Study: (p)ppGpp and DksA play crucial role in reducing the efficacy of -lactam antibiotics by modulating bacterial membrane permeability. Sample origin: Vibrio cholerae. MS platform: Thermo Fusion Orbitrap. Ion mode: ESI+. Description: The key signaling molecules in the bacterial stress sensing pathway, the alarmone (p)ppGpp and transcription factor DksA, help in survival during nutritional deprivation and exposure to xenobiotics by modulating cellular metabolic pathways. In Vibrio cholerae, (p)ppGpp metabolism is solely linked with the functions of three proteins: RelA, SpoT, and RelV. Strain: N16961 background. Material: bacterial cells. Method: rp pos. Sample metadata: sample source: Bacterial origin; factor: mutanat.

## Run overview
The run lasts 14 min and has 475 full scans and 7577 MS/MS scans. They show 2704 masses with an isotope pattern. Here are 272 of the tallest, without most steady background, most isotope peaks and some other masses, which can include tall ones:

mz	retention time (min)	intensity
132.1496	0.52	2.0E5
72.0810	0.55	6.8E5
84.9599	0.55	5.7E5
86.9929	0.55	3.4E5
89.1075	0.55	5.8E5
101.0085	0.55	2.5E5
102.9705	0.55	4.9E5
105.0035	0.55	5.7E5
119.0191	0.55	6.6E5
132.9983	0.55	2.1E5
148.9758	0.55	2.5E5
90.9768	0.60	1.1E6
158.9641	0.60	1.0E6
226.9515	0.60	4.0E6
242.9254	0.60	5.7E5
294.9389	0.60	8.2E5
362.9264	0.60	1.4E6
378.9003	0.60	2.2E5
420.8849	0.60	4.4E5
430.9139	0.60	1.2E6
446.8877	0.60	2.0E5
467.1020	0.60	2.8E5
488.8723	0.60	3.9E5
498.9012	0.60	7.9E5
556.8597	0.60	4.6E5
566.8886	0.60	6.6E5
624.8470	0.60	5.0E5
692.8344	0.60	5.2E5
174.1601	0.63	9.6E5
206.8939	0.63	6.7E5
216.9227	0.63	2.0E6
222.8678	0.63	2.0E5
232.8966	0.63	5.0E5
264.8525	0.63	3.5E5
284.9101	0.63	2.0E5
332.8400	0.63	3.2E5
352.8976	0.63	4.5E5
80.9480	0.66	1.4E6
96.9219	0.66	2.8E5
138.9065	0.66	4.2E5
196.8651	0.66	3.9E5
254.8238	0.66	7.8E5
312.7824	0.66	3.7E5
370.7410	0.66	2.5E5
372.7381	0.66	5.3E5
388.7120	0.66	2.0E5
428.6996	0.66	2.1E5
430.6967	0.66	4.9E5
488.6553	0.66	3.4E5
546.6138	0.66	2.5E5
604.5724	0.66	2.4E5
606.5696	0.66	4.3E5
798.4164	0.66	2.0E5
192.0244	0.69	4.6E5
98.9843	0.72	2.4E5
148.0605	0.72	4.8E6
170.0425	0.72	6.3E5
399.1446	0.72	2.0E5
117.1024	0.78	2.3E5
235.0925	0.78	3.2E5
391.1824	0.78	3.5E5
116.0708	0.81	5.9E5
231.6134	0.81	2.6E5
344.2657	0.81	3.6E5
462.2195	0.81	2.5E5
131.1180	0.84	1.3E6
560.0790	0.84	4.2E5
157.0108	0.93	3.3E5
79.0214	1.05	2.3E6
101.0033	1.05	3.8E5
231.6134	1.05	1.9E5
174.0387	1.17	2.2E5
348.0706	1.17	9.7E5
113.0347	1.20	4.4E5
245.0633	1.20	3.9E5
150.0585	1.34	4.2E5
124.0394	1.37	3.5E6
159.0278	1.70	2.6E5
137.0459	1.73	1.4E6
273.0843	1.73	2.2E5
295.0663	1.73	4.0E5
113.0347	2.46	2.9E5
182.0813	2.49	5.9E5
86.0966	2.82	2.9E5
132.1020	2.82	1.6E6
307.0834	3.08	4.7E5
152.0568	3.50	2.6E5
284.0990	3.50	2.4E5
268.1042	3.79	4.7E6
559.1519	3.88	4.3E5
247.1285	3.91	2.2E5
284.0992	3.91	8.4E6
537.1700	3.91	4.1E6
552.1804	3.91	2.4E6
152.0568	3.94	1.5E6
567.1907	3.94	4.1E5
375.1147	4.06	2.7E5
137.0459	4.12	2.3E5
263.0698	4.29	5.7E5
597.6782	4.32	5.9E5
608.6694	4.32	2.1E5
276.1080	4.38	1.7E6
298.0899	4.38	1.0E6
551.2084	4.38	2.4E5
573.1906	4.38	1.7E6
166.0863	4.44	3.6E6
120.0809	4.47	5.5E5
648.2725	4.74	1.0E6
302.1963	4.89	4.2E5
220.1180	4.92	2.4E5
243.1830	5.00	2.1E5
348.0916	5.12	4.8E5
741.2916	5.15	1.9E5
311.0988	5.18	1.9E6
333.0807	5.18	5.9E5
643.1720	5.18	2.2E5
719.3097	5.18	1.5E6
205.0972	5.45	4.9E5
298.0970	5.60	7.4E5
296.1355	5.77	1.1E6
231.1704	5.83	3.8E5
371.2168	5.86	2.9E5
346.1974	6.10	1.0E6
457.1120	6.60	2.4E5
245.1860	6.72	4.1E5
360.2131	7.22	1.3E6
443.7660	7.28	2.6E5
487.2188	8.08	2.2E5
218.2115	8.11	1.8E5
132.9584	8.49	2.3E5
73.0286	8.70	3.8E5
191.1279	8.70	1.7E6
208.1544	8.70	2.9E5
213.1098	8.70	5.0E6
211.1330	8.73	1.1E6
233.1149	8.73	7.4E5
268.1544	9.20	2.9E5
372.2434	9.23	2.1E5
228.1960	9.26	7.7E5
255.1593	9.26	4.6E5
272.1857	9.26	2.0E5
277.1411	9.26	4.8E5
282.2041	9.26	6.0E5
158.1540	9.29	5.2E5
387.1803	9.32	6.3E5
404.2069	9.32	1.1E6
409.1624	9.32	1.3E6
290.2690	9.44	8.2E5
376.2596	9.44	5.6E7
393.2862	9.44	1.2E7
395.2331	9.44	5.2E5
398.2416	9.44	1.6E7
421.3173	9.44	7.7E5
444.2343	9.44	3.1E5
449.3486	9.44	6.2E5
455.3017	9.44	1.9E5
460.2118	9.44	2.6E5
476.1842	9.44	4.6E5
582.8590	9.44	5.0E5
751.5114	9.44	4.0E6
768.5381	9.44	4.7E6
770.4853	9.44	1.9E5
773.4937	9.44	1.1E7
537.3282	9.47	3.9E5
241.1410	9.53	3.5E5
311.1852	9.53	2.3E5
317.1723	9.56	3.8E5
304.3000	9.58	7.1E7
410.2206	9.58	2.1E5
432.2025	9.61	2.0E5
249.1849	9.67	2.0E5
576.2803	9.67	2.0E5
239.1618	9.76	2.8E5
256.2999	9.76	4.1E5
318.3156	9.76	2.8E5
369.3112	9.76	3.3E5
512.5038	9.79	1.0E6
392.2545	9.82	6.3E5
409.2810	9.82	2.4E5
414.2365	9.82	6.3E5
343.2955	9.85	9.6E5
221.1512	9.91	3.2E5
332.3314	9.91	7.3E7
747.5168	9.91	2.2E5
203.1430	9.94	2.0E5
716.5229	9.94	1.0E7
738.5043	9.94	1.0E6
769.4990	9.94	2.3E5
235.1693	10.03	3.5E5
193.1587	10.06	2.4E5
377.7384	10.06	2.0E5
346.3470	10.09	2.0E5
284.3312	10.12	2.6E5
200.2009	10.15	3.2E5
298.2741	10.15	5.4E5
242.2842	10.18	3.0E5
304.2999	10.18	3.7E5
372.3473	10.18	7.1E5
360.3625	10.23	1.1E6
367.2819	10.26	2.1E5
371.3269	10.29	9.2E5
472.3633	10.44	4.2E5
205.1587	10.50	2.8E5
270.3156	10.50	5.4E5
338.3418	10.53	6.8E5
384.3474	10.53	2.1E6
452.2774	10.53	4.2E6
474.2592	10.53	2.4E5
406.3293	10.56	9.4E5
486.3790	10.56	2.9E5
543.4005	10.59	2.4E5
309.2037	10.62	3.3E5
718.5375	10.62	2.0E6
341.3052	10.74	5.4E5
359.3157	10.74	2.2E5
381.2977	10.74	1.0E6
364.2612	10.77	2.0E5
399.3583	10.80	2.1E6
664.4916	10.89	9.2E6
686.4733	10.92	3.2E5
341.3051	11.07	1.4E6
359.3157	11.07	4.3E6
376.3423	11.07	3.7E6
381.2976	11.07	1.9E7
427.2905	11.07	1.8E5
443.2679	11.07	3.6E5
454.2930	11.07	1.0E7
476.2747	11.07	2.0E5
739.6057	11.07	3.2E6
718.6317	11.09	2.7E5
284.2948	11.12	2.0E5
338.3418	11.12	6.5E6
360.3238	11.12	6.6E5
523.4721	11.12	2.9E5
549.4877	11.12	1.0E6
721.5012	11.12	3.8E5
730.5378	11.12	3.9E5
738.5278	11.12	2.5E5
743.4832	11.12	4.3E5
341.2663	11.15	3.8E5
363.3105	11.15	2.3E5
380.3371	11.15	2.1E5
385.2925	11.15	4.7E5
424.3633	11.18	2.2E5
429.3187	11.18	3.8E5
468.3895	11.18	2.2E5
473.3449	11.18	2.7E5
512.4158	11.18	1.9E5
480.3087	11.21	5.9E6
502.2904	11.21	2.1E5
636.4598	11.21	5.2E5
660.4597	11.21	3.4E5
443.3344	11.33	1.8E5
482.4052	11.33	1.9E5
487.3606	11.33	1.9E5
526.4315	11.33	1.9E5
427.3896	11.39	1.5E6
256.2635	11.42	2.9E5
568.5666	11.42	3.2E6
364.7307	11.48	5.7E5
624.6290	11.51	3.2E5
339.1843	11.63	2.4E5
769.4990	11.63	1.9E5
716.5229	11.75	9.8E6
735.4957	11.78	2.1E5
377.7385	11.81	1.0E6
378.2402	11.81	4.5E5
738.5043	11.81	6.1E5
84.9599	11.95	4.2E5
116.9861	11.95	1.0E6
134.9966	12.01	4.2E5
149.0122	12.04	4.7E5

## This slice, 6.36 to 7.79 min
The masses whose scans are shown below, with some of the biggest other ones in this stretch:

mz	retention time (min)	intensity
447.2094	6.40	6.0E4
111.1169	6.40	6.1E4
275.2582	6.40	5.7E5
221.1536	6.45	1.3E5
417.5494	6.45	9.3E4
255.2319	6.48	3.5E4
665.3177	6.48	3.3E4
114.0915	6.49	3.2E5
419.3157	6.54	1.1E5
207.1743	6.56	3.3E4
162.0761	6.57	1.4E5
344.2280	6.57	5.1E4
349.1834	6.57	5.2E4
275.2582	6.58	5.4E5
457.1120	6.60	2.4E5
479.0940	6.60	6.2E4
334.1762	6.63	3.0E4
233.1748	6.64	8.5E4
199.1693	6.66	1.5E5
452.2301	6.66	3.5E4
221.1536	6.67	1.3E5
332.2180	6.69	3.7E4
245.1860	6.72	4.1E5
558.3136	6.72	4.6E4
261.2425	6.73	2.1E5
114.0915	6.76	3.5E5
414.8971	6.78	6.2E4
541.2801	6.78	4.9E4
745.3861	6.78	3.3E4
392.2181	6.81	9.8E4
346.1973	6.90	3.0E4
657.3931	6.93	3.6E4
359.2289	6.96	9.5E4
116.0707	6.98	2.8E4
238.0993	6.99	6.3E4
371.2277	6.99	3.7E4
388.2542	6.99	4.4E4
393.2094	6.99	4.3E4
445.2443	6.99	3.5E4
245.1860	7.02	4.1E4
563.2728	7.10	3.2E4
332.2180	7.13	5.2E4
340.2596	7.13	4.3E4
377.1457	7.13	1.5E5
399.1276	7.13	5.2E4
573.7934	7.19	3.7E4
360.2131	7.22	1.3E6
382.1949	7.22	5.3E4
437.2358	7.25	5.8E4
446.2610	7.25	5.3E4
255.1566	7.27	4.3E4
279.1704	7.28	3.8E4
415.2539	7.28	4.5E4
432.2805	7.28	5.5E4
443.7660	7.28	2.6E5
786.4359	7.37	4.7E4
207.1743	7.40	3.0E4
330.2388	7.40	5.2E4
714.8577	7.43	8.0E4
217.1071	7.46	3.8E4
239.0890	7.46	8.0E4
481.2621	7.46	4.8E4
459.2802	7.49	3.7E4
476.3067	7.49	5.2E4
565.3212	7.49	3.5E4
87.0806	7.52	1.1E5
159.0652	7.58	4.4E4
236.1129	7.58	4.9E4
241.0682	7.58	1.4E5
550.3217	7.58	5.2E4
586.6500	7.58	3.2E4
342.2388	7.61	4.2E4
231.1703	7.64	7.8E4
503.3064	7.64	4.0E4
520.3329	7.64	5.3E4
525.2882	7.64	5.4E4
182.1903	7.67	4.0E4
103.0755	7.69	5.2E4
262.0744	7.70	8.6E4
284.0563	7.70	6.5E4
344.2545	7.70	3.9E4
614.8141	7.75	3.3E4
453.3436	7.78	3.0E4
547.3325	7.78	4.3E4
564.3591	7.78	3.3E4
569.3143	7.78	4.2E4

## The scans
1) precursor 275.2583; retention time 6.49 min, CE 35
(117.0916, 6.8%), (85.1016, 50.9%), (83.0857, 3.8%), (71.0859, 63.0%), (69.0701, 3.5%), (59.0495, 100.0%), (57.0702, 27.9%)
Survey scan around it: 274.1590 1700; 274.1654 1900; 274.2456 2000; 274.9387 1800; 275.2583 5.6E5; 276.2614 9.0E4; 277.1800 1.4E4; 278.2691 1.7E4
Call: Likely formula C16H34O3 ([M+H]+, ion C16H35O3+). Estimated probability 0.99.
Ranked candidates for C16H34O3 [M+H]+: 1-(1-decoxypropan-2-yloxy)propan-2-ol, CCCCCCCCCCOCC(C)OCC(C)O 11% | CC(C)CCCC(C)CCOCC(C)OCC(C)O (in silico) 8% | not listed 81%
Peak assignments: m/z 57.0702 C4H9+ | m/z 59.0495 C3H7O+ | m/z 71.0859 C5H11+ | m/z 85.1016 C6H13+ | m/z 117.0916 C6H13O2+

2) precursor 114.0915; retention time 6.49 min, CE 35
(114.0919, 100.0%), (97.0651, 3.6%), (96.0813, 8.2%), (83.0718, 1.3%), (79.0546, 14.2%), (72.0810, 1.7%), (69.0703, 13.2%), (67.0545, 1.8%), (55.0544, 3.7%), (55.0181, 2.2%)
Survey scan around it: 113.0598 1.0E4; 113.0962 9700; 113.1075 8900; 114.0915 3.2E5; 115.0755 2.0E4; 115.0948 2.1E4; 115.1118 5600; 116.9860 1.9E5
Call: The ion is C6H12NO+. Estimated probability 1.00.
Peak assignments: m/z 55.0181 C3H3O+ (C3H9N lost) | m/z 55.0544 C4H7+ (C2H5NO lost) | m/z 67.0545 C5H7+ (CH5NO lost) | m/z 69.0703 C5H9+ (CH3NO lost) | m/z 72.0810 C4H10N+ (C2H2O lost) | m/z 79.0546 C6H7+ (H2O + NH3 lost) | m/z 96.0813 C6H10N+ (H2O lost) | m/z 97.0651 C6H9O+ (NH3 lost) | m/z 114.0919 C6H12NO+ precursor

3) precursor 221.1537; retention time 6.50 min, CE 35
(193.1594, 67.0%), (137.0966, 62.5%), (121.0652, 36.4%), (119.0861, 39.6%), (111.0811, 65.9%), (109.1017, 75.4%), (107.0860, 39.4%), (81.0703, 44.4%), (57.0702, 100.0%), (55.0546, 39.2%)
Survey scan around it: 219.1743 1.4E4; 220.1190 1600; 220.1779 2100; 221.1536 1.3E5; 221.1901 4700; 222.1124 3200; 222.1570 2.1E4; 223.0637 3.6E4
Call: The ion is C14H21O2+. Estimated probability 1.00.
Peak assignments: m/z 55.0546 C4H7+ | m/z 57.0702 C4H9+ | m/z 81.0703 C6H9+ | m/z 107.0860 C8H11+ | m/z 109.1017 C8H13+ | m/z 111.0811 C7H11O+ | m/z 119.0861 C9H11+ | m/z 121.0652 C8H9O+ | m/z 137.0966 C9H13O+ (C5H8O lost) | m/z 193.1594 C13H21O+ (CO lost)

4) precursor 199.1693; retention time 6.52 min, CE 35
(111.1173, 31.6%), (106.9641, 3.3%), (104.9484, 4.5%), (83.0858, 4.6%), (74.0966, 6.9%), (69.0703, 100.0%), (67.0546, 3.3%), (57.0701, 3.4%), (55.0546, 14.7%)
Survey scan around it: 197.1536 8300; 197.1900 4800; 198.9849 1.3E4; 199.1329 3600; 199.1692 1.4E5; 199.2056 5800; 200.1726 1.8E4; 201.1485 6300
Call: The ion is C12H23O2+. Estimated probability 1.00.
Peak assignments: m/z 55.0546 C4H7+ | m/z 69.0703 C5H9+ | m/z 83.0858 C6H11+ | m/z 111.1173 C8H15+ (C4H8O2 lost)

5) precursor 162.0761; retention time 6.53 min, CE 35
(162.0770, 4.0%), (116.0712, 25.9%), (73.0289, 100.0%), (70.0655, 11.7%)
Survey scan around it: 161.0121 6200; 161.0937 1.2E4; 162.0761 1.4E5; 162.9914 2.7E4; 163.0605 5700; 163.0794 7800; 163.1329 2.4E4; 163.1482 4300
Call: The ion is C6H12NO4+. Estimated probability 0.99.
Peak assignments: m/z 70.0655 C4H8N+ (C2H4O4 lost) | m/z 73.0289 C3H5O2+ (C3H7NO2 lost) | m/z 116.0712 C5H10NO2+ (CH2O2 lost) | m/z 162.0770 C6H12NO4+ precursor

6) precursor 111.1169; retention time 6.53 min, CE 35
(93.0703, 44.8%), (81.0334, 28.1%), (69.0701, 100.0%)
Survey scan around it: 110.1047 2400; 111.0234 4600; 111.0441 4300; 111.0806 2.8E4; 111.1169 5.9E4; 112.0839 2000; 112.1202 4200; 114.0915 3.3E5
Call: The ion is C8H15+. Estimated probability 0.99.
Peak assignments: m/z 69.0701 C5H9+ (C3H6 lost)

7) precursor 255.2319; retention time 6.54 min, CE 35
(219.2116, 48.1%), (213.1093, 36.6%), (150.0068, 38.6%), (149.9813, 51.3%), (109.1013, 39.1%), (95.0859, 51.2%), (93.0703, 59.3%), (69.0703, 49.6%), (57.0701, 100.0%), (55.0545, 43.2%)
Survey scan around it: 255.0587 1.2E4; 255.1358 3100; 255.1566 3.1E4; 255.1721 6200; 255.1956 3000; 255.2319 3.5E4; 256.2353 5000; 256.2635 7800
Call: The ion is C16H31O2+. Estimated probability 0.99.
Ranked candidates for C16H30O2 [M+H]+: 16-Hexadecanolide, O=C1CCCCCCCCCCCCCCCO1 22% | 9E-Tetradecenyl acetate, CCCCC=CCCCCCCCCOC(C)=O 3% | not listed 75%
Peak assignments: m/z 55.0545 C4H7+ | m/z 57.0701 C4H9+ | m/z 69.0703 C5H9+ | m/z 93.0703 C7H9+ | m/z 95.0859 C7H11+ | m/z 109.1013 C8H13+ | m/z 219.2116 C16H27+ (2 H2O lost)

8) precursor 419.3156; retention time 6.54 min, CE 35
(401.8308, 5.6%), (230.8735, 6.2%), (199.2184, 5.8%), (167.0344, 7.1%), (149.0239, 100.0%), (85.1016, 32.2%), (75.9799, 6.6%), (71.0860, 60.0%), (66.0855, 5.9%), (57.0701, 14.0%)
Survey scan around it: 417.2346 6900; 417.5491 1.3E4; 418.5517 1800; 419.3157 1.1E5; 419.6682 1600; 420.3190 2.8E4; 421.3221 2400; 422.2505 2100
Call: Ion C26H43O4+; neutral C26H42O4, RDBE 6; structure open.
Peak assignments: m/z 57.0701 C4H9+ | m/z 71.0860 C5H11+ | m/z 85.1016 C6H13+ | m/z 149.0239 C8H5O3+ | m/z 167.0344 C8H7O4+

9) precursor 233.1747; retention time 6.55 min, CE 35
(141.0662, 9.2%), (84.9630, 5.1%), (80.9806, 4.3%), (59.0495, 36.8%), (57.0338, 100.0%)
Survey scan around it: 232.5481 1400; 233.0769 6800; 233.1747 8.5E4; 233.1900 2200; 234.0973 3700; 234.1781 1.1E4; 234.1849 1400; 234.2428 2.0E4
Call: The ion is C12H25O4+. Estimated probability 0.97.
Peak assignments: m/z 57.0338 C3H5O+ | m/z 59.0495 C3H7O+

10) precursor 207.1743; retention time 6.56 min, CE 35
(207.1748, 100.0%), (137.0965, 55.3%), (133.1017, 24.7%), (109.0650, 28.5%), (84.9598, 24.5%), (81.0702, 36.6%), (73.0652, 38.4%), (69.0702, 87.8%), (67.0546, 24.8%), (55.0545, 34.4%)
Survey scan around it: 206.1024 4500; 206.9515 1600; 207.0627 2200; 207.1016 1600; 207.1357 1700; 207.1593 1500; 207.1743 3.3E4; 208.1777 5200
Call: The ion is C14H23O+. Estimated probability 0.99.
Peak assignments: m/z 55.0545 C4H7+ | m/z 67.0546 C5H7+ | m/z 69.0702 C5H9+ | m/z 73.0652 C4H9O+ | m/z 81.0702 C6H9+ | m/z 109.0650 C7H9O+ (C7H14 lost) | m/z 133.1017 C10H13+ (C4H10O lost) | m/z 137.0965 C9H13O+ (C5H10 lost) | m/z 207.1748 C14H23O+ precursor

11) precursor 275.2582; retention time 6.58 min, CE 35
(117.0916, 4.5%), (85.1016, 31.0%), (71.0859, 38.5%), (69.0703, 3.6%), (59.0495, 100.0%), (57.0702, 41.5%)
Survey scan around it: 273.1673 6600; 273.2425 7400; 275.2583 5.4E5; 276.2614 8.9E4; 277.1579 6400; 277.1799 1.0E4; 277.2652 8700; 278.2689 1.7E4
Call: Likely formula C16H34O3 ([M+H]+, ion C16H35O3+). Estimated probability 0.99.
Ranked candidates for C16H34O3 [M+H]+: 1-(1-decoxypropan-2-yloxy)propan-2-ol, CCCCCCCCCCOCC(C)OCC(C)O 11% | CC(C)CCCC(C)CCOCC(C)OCC(C)O (in silico) 8% | not listed 81%
Peak assignments: m/z 57.0702 C4H9+ | m/z 59.0495 C3H7O+ | m/z 71.0859 C5H11+ | m/z 85.1016 C6H13+ | m/z 117.0916 C6H13O2+

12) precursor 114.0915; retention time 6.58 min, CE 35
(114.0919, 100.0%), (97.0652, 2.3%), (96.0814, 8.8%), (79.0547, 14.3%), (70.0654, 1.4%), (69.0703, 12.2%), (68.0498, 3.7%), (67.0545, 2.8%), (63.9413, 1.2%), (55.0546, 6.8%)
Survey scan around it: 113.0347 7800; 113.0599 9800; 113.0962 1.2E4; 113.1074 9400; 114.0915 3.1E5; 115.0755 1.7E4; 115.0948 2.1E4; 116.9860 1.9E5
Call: The ion is C6H12NO+. Estimated probability 1.00.
Peak assignments: m/z 55.0546 C4H7+ (C2H5NO lost) | m/z 67.0545 C5H7+ (CH5NO lost) | m/z 68.0498 C4H6N+ (C2H6O lost) | m/z 69.0703 C5H9+ (CH3NO lost) | m/z 70.0654 C4H8N+ (C2H4O lost) | m/z 79.0547 C6H7+ (H2O + NH3 lost) | m/z 96.0814 C6H10N+ (H2O lost) | m/z 97.0652 C6H9O+ (NH3 lost) | m/z 114.0919 C6H12NO+ precursor

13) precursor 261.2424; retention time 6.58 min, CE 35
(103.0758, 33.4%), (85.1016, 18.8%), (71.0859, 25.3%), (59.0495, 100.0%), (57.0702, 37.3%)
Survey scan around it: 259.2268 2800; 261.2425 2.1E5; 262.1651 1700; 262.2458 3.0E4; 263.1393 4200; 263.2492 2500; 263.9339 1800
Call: Likely formula C15H32O3 ([M+H]+, ion C15H33O3+). Estimated probability 0.97. Class: Organooxygen compounds.
Ranked candidates for C15H32O3 [M+H]+: 1-[2-(2-methoxyethoxy)ethoxy]decane, CCCCCCCCCCOCCOCCOC 45% | not listed 55%
Peak assignments: m/z 57.0702 C4H9+ | m/z 59.0495 C3H7O+ | m/z 71.0859 C5H11+ | m/z 85.1016 C6H13+ | m/z 103.0758 C5H11O2+

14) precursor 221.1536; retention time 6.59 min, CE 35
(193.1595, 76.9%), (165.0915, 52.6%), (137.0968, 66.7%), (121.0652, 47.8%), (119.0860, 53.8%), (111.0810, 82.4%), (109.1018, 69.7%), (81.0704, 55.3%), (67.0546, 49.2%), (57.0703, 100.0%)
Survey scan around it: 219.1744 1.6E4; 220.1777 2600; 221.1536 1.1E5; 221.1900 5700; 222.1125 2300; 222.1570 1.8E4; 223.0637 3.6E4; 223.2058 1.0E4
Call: The ion is C14H21O2+. Estimated probability 1.00.
Peak assignments: m/z 57.0703 C4H9+ | m/z 67.0546 C5H7+ | m/z 81.0704 C6H9+ | m/z 109.1018 C8H13+ | m/z 111.0810 C7H11O+ | m/z 119.0860 C9H11+ | m/z 121.0652 C8H9O+ | m/z 137.0968 C9H13O+ (C5H8O lost) | m/z 165.0915 C10H13O2+ (C4H8 lost) | m/z 193.1595 C13H21O+ (CO lost)

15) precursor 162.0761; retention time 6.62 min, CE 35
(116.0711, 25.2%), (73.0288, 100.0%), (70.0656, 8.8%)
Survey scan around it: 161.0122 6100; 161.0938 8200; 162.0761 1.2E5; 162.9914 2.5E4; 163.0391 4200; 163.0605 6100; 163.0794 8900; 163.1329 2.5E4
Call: The ion is C6H12NO4+. Estimated probability 0.99.
Peak assignments: m/z 70.0656 C4H8N+ (C2H4O4 lost) | m/z 73.0288 C3H5O2+ (C3H7NO2 lost) | m/z 116.0711 C5H10NO2+ (CH2O2 lost)

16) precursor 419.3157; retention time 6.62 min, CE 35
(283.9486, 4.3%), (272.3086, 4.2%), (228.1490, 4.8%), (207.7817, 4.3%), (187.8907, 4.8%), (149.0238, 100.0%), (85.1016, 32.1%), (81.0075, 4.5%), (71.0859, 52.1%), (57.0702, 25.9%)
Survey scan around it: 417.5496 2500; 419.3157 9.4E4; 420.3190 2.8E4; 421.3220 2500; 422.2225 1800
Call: Level 4: C26H42O4 | [M+H]+.
Peak assignments: m/z 57.0702 C4H9+ | m/z 71.0859 C5H11+ | m/z 85.1016 C6H13+ | m/z 149.0238 C8H5O3+

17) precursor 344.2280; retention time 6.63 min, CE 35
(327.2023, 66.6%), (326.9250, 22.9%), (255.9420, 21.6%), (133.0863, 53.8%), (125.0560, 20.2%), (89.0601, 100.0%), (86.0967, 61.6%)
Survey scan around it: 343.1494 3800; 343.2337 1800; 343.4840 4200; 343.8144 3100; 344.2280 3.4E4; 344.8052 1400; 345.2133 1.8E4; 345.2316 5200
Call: The ion is C14H34NO8+. Estimated probability 1.00. Class: Organooxygen compounds.
Peak assignments: m/z 89.0601 C4H9O2+ | m/z 133.0863 C6H13O3+ | m/z 327.2023 C14H31O8+ (NH3 lost)

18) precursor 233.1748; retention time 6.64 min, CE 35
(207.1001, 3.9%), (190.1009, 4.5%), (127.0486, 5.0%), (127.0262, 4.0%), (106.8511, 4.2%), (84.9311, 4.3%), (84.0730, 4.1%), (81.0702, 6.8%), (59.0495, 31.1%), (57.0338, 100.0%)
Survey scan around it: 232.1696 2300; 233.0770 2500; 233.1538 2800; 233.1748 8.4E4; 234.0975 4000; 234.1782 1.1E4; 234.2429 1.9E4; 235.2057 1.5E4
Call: The ion is C12H25O4+. Estimated probability 0.98.
Ranked candidates: C=CCOCC(C)OCC(C)OCC(C)O as [M+H]+ 5% | Tetrapropylene glycol, CC(O)COC(C)COC(C)COC(C)CO as [M+H-H2O]+ 5% | not listed 90%
Peak assignments: m/z 57.0338 C3H5O+ | m/z 59.0495 C3H7O+ | m/z 81.0702 C6H9+

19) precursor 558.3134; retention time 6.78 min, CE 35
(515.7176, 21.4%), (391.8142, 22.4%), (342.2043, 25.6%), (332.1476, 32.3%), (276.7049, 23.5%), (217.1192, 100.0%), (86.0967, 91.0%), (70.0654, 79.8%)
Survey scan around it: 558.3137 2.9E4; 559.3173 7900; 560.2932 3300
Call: Likely formula C25H43N5O9 ([M+H]+, ion C25H44N5O9+). Estimated probability 0.97. Class: Polypeptides.
Peak assignments: m/z 70.0654 C4H8N+ | m/z 86.0967 C5H12N+ | m/z 217.1192 C9H17N2O4+ | m/z 332.1476 C13H22N3O7+ | m/z 342.2043 C16H28N3O5+

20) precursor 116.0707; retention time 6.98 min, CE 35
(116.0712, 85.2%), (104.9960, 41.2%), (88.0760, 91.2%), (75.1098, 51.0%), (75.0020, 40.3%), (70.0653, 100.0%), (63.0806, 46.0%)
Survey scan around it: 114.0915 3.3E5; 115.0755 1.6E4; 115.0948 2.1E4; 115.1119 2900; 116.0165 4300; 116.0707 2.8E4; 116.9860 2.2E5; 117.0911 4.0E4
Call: The ion is C5H10NO2+. Estimated probability 0.99.
Ranked candidates: N-Formylmorpholine, O=CN1CCOCC1 as [M+H]+ 9% | N-Lactoyl ethanolamine, CC(O)C(=O)NCCO as [M+H-H2O]+ 5% | not listed 86%
Peak assignments: m/z 70.0653 C4H8N+ (CH2O2 lost) | m/z 88.0760 C4H10NO+ (CO lost) | m/z 116.0712 C5H10NO2+ precursor

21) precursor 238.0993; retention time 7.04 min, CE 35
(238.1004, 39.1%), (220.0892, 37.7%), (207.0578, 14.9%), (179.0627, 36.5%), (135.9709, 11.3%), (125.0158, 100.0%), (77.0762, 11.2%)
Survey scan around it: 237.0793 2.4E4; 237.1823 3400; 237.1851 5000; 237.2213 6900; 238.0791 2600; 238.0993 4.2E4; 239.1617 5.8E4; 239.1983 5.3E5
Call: Best structure, with high confidence: Ketamine, CNC1(c2ccccc2Cl)CCCCC1=O (C13H16ClNO, [M+H]+). Estimated probability 0.92. Class: Benzene and substituted derivatives.
Ranked candidates for C13H16ClNO [M+H]+: Ketamine, CNC1(c2ccccc2Cl)CCCCC1=O 92% | not listed 8%
Peak assignments: m/z 125.0158 C7H6Cl+ chlorobenzyl | m/z 179.0627 C11H12Cl+ (C2H5NO lost) | m/z 207.0578 C12H12ClO+ (CH5N lost) | m/z 220.0892 C13H15ClN+ (H2O lost) | m/z 238.1004 C13H17ClNO+ precursor

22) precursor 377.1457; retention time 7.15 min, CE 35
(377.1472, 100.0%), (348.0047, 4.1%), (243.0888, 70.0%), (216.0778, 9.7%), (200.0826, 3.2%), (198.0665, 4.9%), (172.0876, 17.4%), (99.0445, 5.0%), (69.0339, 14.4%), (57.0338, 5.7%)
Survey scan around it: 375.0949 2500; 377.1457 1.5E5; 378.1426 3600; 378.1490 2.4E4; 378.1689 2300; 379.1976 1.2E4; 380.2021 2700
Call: [M+H]+, C17H20N4O6, Cc1cc2nc3c(=O)[nH]c(=O)nc-3n(CC(O)C(O)C(O)CO)c2cc1C, Riboflavin [level 2]. Compound class: Organoheterocyclic compounds > Pteridines and derivatives.
Peak assignments: m/z 57.0338 C3H5O+ | m/z 69.0339 C4H5O+ | m/z 99.0445 C5H7O2+ | m/z 172.0876 C10H10N3+ | m/z 198.0665 C11H8N3O+ | m/z 200.0826 C11H10N3O+ | m/z 216.0778 C11H10N3O2+ | m/z 243.0888 C12H11N4O2+ (piece *n1c2nc(=O)[nH]c(=O)c-2nc2cc(C)c(C)cc21) | m/z 377.1472 C17H21N4O6+ precursor

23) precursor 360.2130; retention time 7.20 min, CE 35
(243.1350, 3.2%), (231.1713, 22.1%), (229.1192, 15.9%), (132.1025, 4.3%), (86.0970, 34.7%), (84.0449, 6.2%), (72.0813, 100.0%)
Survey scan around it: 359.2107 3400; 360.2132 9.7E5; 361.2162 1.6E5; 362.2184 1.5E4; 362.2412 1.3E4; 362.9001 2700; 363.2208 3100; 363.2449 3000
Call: Likely formula C16H29N3O6 ([M+H]+, ion C16H30N3O6+). Estimated probability 1.00.
Peak assignments: m/z 72.0813 C4H10N+ | m/z 84.0449 C4H6NO+ | m/z 86.0970 C5H12N+ | m/z 132.1025 C6H14NO2+ | m/z 229.1192 C10H17N2O4+ | m/z 231.1713 C11H23N2O3+

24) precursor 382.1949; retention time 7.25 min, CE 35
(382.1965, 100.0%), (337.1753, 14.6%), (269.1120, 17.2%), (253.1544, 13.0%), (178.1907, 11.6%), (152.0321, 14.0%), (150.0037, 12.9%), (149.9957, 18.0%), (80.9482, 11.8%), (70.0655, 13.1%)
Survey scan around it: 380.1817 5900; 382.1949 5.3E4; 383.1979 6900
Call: Elutes with scan 23, and together they fit one molecule, C16H29N3O6, as [M+H]+ there and [M+Na]+ here. So this ion is probably C16H29N3NaO6+.
Peak assignments: m/z 70.0655 C4H8N+ | m/z 150.0037 C3H4NO6+ | m/z 152.0321 C5H7NNaO3+ | m/z 253.1544 C11H22N2NaO3+ | m/z 269.1120 C10H18N2NaO5+ | m/z 337.1753 C15H26N2NaO5+ (CH3NO lost) | m/z 382.1965 C16H29N3NaO6+ precursor

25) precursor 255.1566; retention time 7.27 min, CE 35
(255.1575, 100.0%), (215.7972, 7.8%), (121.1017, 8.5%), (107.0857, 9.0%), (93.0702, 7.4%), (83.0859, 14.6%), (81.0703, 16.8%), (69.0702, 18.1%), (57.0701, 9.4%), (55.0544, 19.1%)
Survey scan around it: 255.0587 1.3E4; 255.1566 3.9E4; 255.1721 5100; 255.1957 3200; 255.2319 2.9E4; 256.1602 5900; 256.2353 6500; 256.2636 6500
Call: The ion is C12H24NaO4+. Another ion of the same compound would help confirm this. Estimated probability 0.96.
Peak assignments: m/z 55.0544 C4H7+ | m/z 57.0701 C4H9+ | m/z 69.0702 C5H9+ | m/z 81.0703 C6H9+ | m/z 83.0859 C6H11+ | m/z 93.0702 C7H9+ | m/z 107.0857 C8H11+ | m/z 121.1017 C9H13+ | m/z 255.1575 C12H24NaO4+ precursor

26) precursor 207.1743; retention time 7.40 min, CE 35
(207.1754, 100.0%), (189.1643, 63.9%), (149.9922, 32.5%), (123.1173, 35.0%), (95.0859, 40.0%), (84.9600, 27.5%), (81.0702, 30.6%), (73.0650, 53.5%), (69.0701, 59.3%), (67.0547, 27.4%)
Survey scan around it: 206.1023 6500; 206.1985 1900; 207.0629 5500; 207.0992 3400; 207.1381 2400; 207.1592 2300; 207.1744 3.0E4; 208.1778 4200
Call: The ion is C14H23O+. Estimated probability 0.97.
Peak assignments: m/z 67.0547 C5H7+ | m/z 69.0701 C5H9+ | m/z 73.0650 C4H9O+ | m/z 81.0702 C6H9+ | m/z 95.0859 C7H11+ | m/z 123.1173 C9H15+ (C5H8O lost) | m/z 189.1643 C14H21+ (H2O lost) | m/z 207.1754 C14H23O+ precursor

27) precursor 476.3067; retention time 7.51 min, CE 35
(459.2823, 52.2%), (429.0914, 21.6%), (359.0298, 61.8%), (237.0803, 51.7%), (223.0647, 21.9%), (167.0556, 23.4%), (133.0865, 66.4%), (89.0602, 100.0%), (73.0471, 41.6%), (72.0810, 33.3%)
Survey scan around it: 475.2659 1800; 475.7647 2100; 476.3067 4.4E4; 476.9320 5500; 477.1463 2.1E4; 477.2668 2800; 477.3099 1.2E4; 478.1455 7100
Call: The ion is C20H46NO11+. Estimated probability 0.90.
Peak assignments: m/z 89.0602 C4H9O2+ | m/z 133.0865 C6H13O3+ | m/z 167.0556 C5H11O6+ | m/z 459.2823 C20H43O11+ (NH3 lost)

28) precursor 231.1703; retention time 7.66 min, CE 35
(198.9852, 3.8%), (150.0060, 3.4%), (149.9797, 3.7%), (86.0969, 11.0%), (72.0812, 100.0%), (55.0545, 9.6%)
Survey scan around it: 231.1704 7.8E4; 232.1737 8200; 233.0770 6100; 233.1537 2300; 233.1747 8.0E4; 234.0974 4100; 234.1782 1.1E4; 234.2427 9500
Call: Likely formula C11H22N2O3 ([M+H]+, ion C11H23N2O3+). Estimated probability 0.99.
Ranked candidates for C11H22N2O3 [M+H]+: Valylleucine, CC(C)CC(NC(=O)C(N)C(C)C)C(=O)O 8% | ValylIsoleucine, CCC(C)C(NC(=O)C(N)C(C)C)C(=O)O 5% | not listed 87%
Peak assignments: m/z 55.0545 C4H7+ | m/z 72.0812 C4H10N+ | m/z 86.0969 C5H12N+

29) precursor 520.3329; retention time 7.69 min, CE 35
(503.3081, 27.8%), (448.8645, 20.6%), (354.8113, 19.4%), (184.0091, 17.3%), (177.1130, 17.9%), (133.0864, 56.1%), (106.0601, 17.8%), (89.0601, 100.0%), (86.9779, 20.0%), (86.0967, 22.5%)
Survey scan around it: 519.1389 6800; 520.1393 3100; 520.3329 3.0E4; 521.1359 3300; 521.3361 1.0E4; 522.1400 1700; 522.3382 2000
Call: The ion is C22H50NO12+. Estimated probability 0.93.
Peak assignments: m/z 89.0601 C4H9O2+ | m/z 133.0864 C6H13O3+ | m/z 177.1130 C8H17O4+ | m/z 184.0091 C3H6NO8+ | m/z 503.3081 C22H47O12+ (NH3 lost)

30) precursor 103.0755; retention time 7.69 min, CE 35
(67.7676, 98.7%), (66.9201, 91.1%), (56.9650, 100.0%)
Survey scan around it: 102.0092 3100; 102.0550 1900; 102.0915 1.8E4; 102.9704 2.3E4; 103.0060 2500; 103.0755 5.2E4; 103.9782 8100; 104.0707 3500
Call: Ion formula probably C5H11O2+. Another ion of the same compound would help confirm this. Much of the strong signal is not assigned to this ion.

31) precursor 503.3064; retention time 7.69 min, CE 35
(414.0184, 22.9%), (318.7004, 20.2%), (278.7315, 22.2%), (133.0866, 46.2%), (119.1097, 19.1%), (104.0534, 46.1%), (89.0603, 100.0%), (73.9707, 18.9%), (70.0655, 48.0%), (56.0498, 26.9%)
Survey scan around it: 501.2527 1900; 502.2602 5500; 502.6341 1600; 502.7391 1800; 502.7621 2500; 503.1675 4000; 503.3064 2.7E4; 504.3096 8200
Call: Appears at about the same time as scan 29, and the two masses fit one molecule, C22H46O12, as [M+NH4]+ there and [M+H]+ here. Without that clue: Low-mass fragments fit 133.0866 C6H13O3+, 89.0603 C4H9O2+, 70.0655 C4H8N+, 56.0498 C3H6N+. Commonly read as 133.0866 (polyethylene glycol unit), 89.0603 (polyethylene glycol unit), 70.0655 (proline immonium), though other structures fit.

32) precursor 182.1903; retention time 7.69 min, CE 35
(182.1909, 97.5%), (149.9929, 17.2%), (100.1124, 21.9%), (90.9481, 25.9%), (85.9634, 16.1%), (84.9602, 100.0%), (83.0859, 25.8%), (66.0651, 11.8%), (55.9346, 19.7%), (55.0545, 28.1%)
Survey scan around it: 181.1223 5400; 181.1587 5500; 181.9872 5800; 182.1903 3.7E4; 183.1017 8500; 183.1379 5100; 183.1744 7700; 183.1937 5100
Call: The ion is C12H24N+. Much of the strong signal is not assigned to this ion.

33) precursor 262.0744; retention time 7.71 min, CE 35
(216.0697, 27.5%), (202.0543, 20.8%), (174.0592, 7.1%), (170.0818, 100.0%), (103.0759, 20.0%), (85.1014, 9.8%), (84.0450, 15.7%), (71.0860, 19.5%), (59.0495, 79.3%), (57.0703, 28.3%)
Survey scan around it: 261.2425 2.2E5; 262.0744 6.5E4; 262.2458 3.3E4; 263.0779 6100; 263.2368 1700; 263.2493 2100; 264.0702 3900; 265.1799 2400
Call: The ion is C10H16NO5S+. Estimated probability 0.95. Class: Carboxylic acids and derivatives.
Peak assignments: m/z 57.0703 C4H9+ | m/z 59.0495 C3H7O+ | m/z 71.0860 C5H11+ | m/z 84.0450 C4H6NO+ | m/z 85.1014 C6H13+ | m/z 103.0759 C5H11O2+ | m/z 170.0818 C8H12NO3+ (C2H4O2S lost) | m/z 174.0592 C7H12NO2S+ (C3H4O3 lost) | m/z 202.0543 C8H12NO3S+ (C2H4O2 lost) | m/z 216.0697 C9H14NO3S+ (CH2O2 lost)

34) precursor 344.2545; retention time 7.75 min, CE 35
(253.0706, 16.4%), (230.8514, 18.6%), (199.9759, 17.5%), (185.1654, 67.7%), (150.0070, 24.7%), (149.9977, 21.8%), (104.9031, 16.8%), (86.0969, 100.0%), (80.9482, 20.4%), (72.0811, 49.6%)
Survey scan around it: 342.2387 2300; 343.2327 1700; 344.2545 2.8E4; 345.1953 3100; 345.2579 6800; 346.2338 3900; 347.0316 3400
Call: Likely formula C17H33N3O4 ([M+H]+, ion C17H34N3O4+). Estimated probability 0.93. Class: Polypeptides.
Peak assignments: m/z 72.0811 C4H10N+ | m/z 86.0969 C5H12N+ | m/z 185.1654 C10H21N2O+

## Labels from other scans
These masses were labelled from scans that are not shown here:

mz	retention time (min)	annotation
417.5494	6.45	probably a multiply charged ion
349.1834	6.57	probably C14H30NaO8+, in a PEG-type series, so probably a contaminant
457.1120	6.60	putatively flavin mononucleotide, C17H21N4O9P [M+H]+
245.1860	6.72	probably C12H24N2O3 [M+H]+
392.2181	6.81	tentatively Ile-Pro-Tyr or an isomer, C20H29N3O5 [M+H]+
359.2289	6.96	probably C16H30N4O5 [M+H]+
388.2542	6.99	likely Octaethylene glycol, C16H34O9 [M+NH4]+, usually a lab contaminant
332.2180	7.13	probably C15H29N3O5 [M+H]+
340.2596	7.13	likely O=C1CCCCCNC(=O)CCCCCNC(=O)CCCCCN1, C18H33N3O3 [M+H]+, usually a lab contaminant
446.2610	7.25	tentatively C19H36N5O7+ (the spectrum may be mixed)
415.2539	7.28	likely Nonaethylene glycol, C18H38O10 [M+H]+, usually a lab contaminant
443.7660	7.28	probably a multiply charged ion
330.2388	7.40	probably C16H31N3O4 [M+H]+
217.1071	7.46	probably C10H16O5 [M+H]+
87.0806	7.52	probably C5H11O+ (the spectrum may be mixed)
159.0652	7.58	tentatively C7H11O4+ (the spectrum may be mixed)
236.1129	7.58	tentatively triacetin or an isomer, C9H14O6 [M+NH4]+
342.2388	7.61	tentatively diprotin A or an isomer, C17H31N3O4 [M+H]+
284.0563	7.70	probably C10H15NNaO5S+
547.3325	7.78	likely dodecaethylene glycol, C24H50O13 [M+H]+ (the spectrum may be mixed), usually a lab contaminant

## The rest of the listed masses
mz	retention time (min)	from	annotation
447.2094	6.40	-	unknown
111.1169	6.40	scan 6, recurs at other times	C8H15+ (perhaps background, or a peak's tail)
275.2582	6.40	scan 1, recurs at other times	probably C16H34O3 [M+H]+ (perhaps background, or a peak's tail)
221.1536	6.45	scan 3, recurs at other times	C14H21O2+ (perhaps background, or a peak's tail)
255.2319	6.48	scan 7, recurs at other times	C16H31O2+ (perhaps background, or a peak's tail)
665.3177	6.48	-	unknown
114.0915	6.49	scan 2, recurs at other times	C6H12NO+ (perhaps background, or a peak's tail)
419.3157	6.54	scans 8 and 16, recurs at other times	probably C26H42O4 [M+H]+ (perhaps background, or a peak's tail)
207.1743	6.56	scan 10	C14H23O+
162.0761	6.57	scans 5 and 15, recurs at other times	C6H12NO4+ (perhaps background, or a peak's tail)
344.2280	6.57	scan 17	C14H34NO8+, in a PEG-type series, so probably a contaminant
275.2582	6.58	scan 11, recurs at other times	probably C16H34O3 [M+H]+ (perhaps background, or a peak's tail)
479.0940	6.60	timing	probably [M+Na]+ of the molecule that gives 457.1120 (putatively flavin mononucleotide)
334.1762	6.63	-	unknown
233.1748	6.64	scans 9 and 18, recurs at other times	C12H25O4+ (perhaps background, or a peak's tail)
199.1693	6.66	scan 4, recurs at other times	C12H23O2+ (perhaps background, or a peak's tail)
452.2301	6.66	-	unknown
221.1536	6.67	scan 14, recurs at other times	C14H21O2+ (perhaps background, or a peak's tail)
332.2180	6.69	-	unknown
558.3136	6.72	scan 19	probably C25H43N5O9 [M+H]+
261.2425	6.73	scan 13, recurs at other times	probably C15H32O3 [M+H]+ (perhaps background, or a peak's tail)
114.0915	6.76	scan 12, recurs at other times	C6H12NO+ (perhaps background, or a peak's tail)
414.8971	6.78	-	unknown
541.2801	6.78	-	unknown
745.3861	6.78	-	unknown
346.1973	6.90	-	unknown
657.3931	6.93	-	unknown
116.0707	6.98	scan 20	C5H10NO2+
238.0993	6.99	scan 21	Ketamine, C13H16ClNO [M+H]+
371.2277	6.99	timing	probably [M+H]+ of the molecule that gives 388.2542 (likely Octaethylene glycol), usually a lab contaminant
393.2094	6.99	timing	probably [M+Na]+ of the molecule that gives 388.2542 (likely Octaethylene glycol), usually a lab contaminant
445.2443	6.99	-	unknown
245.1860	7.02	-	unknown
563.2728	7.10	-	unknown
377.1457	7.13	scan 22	putatively Riboflavin, C17H20N4O6 [M+H]+
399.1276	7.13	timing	probably [M+Na]+ of the molecule that gives 377.1457 (putatively Riboflavin)
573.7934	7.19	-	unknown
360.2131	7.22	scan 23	probably C16H29N3O6 [M+H]+
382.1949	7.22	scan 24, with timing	probably [M+Na]+ of the molecule that gives 360.2131 (C16H29N3O6)
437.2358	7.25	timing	probably [M+Na]+ of the molecule that gives 415.2539 (likely Nonaethylene glycol), usually a lab contaminant
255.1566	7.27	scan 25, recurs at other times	probably C12H24NaO4+ (perhaps background, or a peak's tail)
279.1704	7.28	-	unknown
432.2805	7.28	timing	probably [M+NH4]+ of the molecule that gives 415.2539 (likely Nonaethylene glycol), usually a lab contaminant
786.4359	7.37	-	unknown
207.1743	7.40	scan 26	C14H23O+
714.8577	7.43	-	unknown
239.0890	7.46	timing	probably [M+Na]+ of the molecule that gives 217.1071 (C10H16O5)
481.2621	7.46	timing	probably [M+Na]+ of the molecule that gives 476.3067 (C20H42O11), in a PEG-type series, so probably a contaminant
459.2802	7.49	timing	probably [M+H]+ of the molecule that gives 476.3067 (C20H42O11), in a PEG-type series, so probably a contaminant
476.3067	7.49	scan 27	C20H46NO11+, which with 459.2802 and 481.2621 fits [M+NH4]+ of C20H42O11, in a PEG-type series, so probably a contaminant
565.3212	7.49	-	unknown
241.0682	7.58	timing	probably [M+Na]+ of the molecule that gives 236.1129 (tentatively triacetin or an isomer)
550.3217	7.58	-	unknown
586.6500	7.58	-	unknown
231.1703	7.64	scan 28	probably C11H22N2O3 [M+H]+
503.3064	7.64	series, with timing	probably [M+H]+ of the molecule that gives 520.3329 (C22H46O12), in a PEG-type series, so probably a contaminant
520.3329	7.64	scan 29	C22H50NO12+, which with 503.3064 and 525.2882 fits [M+NH4]+ of C22H46O12, in a PEG-type series, so probably a contaminant
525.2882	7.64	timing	probably [M+Na]+ of the molecule that gives 520.3329 (C22H46O12), in a PEG-type series, so probably a contaminant
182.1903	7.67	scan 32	probably C12H24N+ (the spectrum may be mixed)
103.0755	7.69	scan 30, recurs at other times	tentatively C5H11O2+ (the spectrum may be mixed) (perhaps background, or a peak's tail)
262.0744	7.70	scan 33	C10H16NO5S+
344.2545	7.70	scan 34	probably C17H33N3O4 [M+H]+
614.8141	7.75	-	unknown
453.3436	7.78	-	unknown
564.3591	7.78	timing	probably [M+NH4]+ of the molecule that gives 547.3325 (likely dodecaethylene glycol), usually a lab contaminant
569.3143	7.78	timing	probably [M+Na]+ of the molecule that gives 547.3325 (likely dodecaethylene glycol), usually a lab contaminant

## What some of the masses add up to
- At 6.60 min, 2 masses probably come from one molecule, putatively flavin mononucleotide (C17H21N4O9P): 457.1120 [M+H]+ and 479.0940 [M+Na]+.
- At 6.99 min, 3 masses probably come from one molecule, likely Octaethylene glycol (C16H34O9), usually a lab contaminant: 388.2542 [M+NH4]+, 371.2277 [M+H]+ and 393.2094 [M+Na]+.
- At 7.13 min, 2 masses probably come from one molecule, putatively Riboflavin (C17H20N4O6): 377.1457 [M+H]+ and 399.1276 [M+Na]+.
- At 7.22 min, 2 masses probably come from one molecule, C16H29N3O6: 360.2131 [M+H]+ and 382.1949 [M+Na]+.
- At 7.28 min, 3 masses probably come from one molecule, likely Nonaethylene glycol (C18H38O10), usually a lab contaminant: 415.2539 [M+H]+, 437.2358 [M+Na]+ and 432.2805 [M+NH4]+.
- At 7.46 min, 2 masses probably come from one molecule, C10H16O5: 217.1071 [M+H]+ and 239.0890 [M+Na]+.
- At 7.49 min, 3 masses probably come from one molecule, C20H42O11, in a PEG-type series, so probably a contaminant: 476.3067 [M+NH4]+, 459.2802 [M+H]+ and 481.2621 [M+Na]+.
- At 7.58 min, 2 masses probably come from one molecule, tentatively triacetin or an isomer (C9H14O6): 236.1129 [M+NH4]+ and 241.0682 [M+Na]+.
- At 7.64 min, 3 masses probably come from one molecule, C22H46O12, in a PEG-type series, so probably a contaminant: 520.3329 [M+NH4]+, 503.3064 [M+H]+ and 525.2882 [M+Na]+.
- At 7.78 min, 3 masses probably come from one molecule, likely dodecaethylene glycol (C24H50O13), usually a lab contaminant: 547.3325 [M+H]+, 569.3143 [M+Na]+ and 564.3591 [M+NH4]+.